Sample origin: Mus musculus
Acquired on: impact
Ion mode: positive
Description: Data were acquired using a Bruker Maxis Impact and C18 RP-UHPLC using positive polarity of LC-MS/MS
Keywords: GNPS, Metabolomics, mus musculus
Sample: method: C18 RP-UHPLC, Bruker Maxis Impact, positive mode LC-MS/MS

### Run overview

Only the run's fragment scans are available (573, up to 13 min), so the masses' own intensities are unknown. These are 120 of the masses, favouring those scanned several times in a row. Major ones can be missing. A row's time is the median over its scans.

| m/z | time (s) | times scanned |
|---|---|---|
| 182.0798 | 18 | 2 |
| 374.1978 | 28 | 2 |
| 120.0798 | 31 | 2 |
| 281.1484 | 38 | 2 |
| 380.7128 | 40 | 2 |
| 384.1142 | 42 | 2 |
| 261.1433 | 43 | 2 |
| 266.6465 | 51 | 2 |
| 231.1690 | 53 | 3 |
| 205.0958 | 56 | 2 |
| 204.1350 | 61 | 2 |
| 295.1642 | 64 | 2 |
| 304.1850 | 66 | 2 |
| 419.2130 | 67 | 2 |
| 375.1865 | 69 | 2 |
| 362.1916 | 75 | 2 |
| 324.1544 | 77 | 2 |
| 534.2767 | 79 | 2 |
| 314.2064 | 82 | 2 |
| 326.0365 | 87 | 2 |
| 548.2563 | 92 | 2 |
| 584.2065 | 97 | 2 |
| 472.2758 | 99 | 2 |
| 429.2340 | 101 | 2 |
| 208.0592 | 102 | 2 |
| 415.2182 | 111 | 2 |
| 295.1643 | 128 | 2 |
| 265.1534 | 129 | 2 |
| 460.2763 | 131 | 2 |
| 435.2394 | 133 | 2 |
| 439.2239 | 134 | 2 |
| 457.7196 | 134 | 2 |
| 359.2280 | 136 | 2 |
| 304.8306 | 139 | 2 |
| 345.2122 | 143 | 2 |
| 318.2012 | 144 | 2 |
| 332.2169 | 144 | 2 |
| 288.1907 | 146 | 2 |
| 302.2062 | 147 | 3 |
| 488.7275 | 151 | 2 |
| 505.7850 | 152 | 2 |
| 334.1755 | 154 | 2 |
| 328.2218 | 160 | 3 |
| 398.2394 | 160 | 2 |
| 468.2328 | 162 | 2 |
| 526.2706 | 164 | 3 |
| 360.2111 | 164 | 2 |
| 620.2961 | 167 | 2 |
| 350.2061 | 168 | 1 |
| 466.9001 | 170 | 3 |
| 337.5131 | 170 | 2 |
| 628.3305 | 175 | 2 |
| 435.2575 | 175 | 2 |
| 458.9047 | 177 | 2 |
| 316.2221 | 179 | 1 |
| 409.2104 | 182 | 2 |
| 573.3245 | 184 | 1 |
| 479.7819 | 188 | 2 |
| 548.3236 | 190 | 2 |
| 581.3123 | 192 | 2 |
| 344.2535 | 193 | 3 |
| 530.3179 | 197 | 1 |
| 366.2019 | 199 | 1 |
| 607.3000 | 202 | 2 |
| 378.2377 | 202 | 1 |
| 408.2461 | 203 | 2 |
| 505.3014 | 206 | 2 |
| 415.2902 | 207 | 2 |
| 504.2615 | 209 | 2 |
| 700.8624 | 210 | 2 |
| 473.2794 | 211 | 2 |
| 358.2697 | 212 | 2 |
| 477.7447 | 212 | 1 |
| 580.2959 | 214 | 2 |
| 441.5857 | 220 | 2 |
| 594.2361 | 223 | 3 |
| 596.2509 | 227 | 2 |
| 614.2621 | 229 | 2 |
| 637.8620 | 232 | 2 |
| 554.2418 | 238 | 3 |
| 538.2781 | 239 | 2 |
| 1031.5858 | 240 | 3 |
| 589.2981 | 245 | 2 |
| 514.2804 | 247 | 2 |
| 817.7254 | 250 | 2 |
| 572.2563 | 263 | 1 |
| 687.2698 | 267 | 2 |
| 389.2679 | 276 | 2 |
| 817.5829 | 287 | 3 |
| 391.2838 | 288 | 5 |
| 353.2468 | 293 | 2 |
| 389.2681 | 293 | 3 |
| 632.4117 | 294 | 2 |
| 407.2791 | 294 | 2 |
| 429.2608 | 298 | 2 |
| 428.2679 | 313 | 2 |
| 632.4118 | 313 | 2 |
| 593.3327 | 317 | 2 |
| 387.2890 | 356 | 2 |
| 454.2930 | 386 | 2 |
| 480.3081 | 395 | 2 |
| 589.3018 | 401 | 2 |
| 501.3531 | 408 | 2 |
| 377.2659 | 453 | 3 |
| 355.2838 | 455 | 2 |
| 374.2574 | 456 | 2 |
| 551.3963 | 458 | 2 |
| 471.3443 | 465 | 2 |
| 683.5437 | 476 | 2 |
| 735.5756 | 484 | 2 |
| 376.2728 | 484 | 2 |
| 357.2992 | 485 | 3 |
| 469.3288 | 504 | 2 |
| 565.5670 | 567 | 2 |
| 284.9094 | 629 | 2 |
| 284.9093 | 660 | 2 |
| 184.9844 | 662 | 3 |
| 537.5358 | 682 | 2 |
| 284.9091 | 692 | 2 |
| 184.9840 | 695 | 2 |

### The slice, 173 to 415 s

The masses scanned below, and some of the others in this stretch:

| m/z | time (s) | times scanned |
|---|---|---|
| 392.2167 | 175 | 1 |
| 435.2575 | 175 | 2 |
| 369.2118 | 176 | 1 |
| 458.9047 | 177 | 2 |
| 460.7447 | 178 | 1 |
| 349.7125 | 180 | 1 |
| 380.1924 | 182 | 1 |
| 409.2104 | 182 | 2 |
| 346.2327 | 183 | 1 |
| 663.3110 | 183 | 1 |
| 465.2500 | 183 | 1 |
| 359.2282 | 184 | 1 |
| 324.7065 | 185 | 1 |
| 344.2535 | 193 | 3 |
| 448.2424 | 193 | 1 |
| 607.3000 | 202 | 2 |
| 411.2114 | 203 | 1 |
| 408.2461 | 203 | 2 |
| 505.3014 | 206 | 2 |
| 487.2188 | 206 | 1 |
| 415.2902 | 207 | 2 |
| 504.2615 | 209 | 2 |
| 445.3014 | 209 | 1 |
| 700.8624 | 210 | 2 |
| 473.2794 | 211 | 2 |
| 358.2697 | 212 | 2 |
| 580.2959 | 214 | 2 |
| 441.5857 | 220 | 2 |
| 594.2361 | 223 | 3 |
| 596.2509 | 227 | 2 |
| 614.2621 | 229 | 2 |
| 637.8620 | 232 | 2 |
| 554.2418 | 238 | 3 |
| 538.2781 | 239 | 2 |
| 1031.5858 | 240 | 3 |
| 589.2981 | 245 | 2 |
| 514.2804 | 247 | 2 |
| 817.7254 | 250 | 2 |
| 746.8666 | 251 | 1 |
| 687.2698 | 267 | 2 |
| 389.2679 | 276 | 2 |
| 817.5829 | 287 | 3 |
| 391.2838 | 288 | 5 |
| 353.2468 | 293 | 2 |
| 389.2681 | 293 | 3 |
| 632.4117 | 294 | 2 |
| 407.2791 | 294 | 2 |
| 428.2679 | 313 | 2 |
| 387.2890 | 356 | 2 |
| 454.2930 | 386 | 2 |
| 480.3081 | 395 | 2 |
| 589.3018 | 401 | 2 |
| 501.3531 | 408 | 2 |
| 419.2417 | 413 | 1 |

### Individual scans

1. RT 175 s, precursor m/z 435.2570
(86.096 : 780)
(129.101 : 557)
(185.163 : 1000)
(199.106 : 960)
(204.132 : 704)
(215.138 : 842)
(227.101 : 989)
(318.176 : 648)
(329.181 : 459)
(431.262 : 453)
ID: Small ions: 86.096 C5H12N+. Often a marker: 86.096 (leucine or isoleucine immonium); isomers are possible. Formula: undetermined. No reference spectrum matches.

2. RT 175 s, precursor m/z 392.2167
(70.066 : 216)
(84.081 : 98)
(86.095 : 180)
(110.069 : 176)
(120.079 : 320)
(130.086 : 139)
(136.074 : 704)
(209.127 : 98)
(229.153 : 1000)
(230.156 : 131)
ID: Tentatively Tyr-Pro-Ile, CCC(C)C(NC(=O)C1CCCN1C(=O)C(N)Cc1ccc(O)cc1)C(=O)O or a related isomer (C20H29N3O5, [M+H]+).
Peak assignments: 84.081: C5H10N+ | 86.095: C5H12N+ | 130.086: C6H12NO2+ | 136.074: C8H10NO+ | 209.127: C11H17N2O2+ (loss of C9H13NO3) | 229.153: C11H21N2O3+ (loss of C9H9NO2)
Ranked candidates for C20H29N3O5 [M+H]+: Tyr-Pro-Ile, CCC(C)C(NC(=O)C1CCCN1C(=O)C(N)Cc1ccc(O)cc1)C(=O)O: 0.10 | something else: 0.90

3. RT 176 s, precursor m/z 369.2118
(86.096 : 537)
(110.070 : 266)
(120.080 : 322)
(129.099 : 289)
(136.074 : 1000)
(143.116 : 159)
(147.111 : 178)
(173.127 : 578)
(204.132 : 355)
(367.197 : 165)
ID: Best ion formula, uncertain: C17H29N4O5+.
Peak assignments: 86.096: C5H12N+ | 110.070: C5H8N3+ | 136.074: C8H10NO+ | 143.116: C7H15N2O+ | 147.111: C6H15N2O2+ | 173.127: C8H17N2O2+ (loss of C9H12N2O3) | 204.132: C8H18N3O3+ (loss of C9H11NO2)

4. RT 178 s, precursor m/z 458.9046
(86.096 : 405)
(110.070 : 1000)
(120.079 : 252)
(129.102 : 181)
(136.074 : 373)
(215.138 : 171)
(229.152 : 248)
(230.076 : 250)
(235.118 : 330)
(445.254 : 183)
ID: Small ions: 86.096 C5H12N+. Often a marker: 86.096 (leucine or isoleucine immonium); isomers are possible. Formula: undetermined. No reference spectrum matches.

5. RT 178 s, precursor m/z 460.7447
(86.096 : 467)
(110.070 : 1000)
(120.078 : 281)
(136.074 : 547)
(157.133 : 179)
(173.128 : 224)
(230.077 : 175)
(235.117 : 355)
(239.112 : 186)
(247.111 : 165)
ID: Small ions: 157.133 C8H17N2O+, 86.096 C5H12N+. Often a marker: 86.096 (leucine or isoleucine immonium); isomers are possible. Formula: undetermined. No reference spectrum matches.

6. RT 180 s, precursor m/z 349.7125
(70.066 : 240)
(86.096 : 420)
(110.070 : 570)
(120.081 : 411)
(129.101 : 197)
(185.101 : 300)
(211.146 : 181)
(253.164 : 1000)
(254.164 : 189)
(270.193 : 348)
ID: Small ions: 86.096 C5H12N+, 70.066 C4H8N+. Often a marker: 86.096 (leucine or isoleucine immonium), 70.066 (proline immonium); isomers are possible. Formula: undetermined. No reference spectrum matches.

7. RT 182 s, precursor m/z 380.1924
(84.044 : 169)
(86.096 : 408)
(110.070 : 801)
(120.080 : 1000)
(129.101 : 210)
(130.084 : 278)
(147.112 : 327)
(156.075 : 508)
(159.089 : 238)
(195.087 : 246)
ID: Small ions: 86.096 C5H12N+, 84.044 C4H6NO+. Often a marker: 86.096 (leucine or isoleucine immonium), 84.044 (glutamate or glutamine fragment); isomers are possible. Formula: undetermined. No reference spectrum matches.

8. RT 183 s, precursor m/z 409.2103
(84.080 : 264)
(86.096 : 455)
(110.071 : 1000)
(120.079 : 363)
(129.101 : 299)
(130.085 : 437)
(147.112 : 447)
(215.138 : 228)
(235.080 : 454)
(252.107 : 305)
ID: Small ions: 86.096 C5H12N+, 84.080 C5H10N+. Often a marker: 84.080 (lysine or pipecolate immonium); isomers are possible. Formula: undetermined. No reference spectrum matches.

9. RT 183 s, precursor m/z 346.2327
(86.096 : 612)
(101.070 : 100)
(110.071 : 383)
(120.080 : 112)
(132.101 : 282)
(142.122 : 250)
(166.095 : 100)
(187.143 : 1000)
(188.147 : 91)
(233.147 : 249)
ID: Likely formula C16H31N3O5 ([M+H]+, ion C16H32N3O5+). A better scan would help confirm this.
Peak assignments: 86.096: C5H12N+ | 101.070: C4H9N2O+ | 110.071: C5H8N3+ | 132.101: C6H14NO2+ | 142.122: C8H16NO+ | 166.095: C8H12N3O+ | 187.143: C9H19N2O2+ (loss of C7H13NO3) | 233.147: C10H21N2O4+ (loss of C6H11NO)

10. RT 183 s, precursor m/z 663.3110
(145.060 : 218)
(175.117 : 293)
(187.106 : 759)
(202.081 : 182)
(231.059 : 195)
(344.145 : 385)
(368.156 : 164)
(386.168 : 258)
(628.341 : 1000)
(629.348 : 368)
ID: Formula: undetermined. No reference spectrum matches.

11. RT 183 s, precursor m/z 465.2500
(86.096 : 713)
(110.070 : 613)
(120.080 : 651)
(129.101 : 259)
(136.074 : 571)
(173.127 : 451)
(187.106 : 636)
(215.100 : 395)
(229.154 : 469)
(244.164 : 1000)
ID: Small ions: 86.096 C5H12N+. Often a marker: 86.096 (leucine or isoleucine immonium); isomers are possible. Formula: undetermined. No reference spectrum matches.

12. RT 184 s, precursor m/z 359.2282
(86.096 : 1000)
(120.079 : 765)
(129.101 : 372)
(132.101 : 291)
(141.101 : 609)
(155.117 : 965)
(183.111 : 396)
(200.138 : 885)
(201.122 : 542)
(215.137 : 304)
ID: Tentatively Asn-Ile-Leu, CCC(C)C(NC(=O)C(N)CC(N)=O)C(=O)NC(CC(C)C)C(=O)O or a related isomer (C16H30N4O5, [M+H]+). Likely class: Polypeptides.
Peak assignments: 86.096: C5H12N+ | 132.101: C6H14NO2+ | 141.101: C7H13N2O+ | 155.117: C8H15N2O+ | 183.111: C9H15N2O2+ (loss of C7H16N2O3) | 200.138: C9H18N3O2+ (loss of C7H13NO3) | 201.122: C9H17N2O3+ (loss of C7H14N2O2) | 215.137: C10H19N2O3+ (loss of C6H12N2O2)

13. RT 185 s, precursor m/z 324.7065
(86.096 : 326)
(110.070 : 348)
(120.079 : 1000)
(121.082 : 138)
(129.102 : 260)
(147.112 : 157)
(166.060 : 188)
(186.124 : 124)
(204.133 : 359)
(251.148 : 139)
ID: Small ions: 86.096 C5H12N+. Often a marker: 86.096 (leucine or isoleucine immonium); isomers are possible. Formula: undetermined. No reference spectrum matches.

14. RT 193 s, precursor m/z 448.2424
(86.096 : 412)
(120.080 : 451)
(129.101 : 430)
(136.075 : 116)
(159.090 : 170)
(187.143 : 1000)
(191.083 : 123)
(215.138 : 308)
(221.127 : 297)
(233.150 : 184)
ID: Small ions: 86.096 C5H12N+. Often a marker: 86.096 (leucine or isoleucine immonium); isomers are possible. Tentative formulas, best first: C23H34N3O6+ 0.10. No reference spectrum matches.

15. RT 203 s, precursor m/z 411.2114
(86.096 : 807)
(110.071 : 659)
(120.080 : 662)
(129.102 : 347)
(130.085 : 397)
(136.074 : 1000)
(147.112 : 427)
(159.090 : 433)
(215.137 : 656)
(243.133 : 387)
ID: Small ions: 86.096 C5H12N+. Often a marker: 86.096 (leucine or isoleucine immonium); isomers are possible. Tentative formulas, best first: C20H31N2O7+ 0.18. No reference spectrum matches.

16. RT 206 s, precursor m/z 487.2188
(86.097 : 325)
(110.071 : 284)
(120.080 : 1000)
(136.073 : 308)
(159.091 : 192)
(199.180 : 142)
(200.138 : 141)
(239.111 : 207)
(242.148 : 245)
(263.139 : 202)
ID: Small ions: 86.097 C5H12N+. Often a marker: 86.097 (leucine or isoleucine immonium); isomers are possible. Formula: undetermined. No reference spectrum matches.

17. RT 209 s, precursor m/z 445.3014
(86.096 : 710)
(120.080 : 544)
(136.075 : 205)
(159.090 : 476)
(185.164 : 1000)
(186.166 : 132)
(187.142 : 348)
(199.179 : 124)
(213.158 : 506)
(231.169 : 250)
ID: Best ion formula, uncertain: C21H41N4O6+.
Peak assignments: 86.096: C5H12N+ | 136.075: C8H10NO+ | 159.090: C10H11N2+ | 185.164: C10H21N2O+ | 187.142: C9H19N2O2+ | 199.179: C11H23N2O+ | 213.158: C11H21N2O2+ | 231.169: C11H23N2O3+

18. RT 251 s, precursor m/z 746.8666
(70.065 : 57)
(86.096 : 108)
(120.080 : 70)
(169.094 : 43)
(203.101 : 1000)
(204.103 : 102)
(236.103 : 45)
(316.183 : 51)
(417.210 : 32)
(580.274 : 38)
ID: Small ions: 86.096 C5H12N+, 70.065 C4H8N+. Formula: undetermined. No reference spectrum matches.

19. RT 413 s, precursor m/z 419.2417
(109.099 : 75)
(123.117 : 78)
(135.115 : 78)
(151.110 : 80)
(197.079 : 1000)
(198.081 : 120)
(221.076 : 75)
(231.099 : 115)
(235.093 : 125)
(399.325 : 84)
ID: Best ion formula, uncertain: C24H35O6+.
Peak assignments: 109.099: C8H13+ | 123.117: C9H15+ | 135.115: C10H15+ | 151.110: C10H15O+ | 197.079: C10H13O4+ | 231.099: C14H15O3+ (loss of C10H20O3) | 235.093: C13H15O4+ (loss of C11H20O2)

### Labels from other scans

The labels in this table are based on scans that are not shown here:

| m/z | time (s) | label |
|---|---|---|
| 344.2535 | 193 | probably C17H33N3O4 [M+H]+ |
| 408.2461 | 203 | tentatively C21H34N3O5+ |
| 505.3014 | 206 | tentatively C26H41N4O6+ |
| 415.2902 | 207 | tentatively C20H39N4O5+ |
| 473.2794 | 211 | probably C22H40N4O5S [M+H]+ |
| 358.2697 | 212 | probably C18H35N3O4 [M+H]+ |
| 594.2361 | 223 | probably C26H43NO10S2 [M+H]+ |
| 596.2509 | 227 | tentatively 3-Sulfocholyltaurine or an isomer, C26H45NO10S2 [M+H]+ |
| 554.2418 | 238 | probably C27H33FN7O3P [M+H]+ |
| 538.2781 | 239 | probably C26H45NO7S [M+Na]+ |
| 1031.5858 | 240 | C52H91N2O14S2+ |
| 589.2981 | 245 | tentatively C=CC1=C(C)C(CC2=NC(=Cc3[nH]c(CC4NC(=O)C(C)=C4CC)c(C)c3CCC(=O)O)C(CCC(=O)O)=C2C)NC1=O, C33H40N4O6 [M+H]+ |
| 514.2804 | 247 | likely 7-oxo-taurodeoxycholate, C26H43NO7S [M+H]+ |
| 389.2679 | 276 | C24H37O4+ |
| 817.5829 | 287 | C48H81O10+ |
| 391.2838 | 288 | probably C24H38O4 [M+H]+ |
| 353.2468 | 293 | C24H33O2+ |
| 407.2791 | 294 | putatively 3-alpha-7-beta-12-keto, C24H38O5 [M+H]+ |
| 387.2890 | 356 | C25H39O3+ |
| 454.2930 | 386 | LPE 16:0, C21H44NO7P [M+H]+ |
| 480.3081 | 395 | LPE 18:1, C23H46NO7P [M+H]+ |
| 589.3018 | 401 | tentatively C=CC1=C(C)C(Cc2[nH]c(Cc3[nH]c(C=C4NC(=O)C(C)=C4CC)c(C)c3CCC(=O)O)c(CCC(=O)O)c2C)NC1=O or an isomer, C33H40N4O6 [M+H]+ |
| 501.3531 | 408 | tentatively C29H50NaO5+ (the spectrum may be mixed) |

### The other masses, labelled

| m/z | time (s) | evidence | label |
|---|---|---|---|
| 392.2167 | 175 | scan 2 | tentatively Tyr-Pro-Ile or an isomer, C20H29N3O5 [M+H]+ |
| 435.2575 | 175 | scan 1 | not assigned |
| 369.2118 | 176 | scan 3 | tentatively C17H29N4O5+ |
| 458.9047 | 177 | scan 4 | not assigned |
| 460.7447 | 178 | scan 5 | not assigned |
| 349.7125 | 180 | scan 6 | not assigned |
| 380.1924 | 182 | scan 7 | not assigned |
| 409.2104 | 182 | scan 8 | not assigned |
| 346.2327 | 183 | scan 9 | probably C16H31N3O5 [M+H]+ |
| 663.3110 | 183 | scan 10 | not assigned |
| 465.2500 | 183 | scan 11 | not assigned |
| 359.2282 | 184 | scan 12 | tentatively Asn-Ile-Leu or an isomer, C16H30N4O5 [M+H]+ |
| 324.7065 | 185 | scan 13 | not assigned |
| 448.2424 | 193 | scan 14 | not assigned |
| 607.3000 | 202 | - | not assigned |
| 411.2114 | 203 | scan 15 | not assigned |
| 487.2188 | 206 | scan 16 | not assigned |
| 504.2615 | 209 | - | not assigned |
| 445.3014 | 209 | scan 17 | tentatively C21H41N4O6+ |
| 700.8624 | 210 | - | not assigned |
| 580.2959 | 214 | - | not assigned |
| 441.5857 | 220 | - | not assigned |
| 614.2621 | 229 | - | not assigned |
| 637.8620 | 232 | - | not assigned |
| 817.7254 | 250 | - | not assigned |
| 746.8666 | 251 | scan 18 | not assigned |
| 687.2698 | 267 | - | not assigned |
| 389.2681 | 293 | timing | probably [M+H-H2O]+ of the molecule that gives 407.2791 (putatively 3-alpha-7-beta-12-keto) |
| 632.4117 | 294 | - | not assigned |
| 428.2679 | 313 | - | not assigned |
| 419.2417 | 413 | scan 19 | tentatively C24H35O6+ |

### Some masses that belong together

- At 294 s, 2 masses probably come from one molecule, putatively 3-alpha-7-beta-12-keto (C24H38O5): 407.2791 [M+H]+ and 389.2681 [M+H-H2O]+.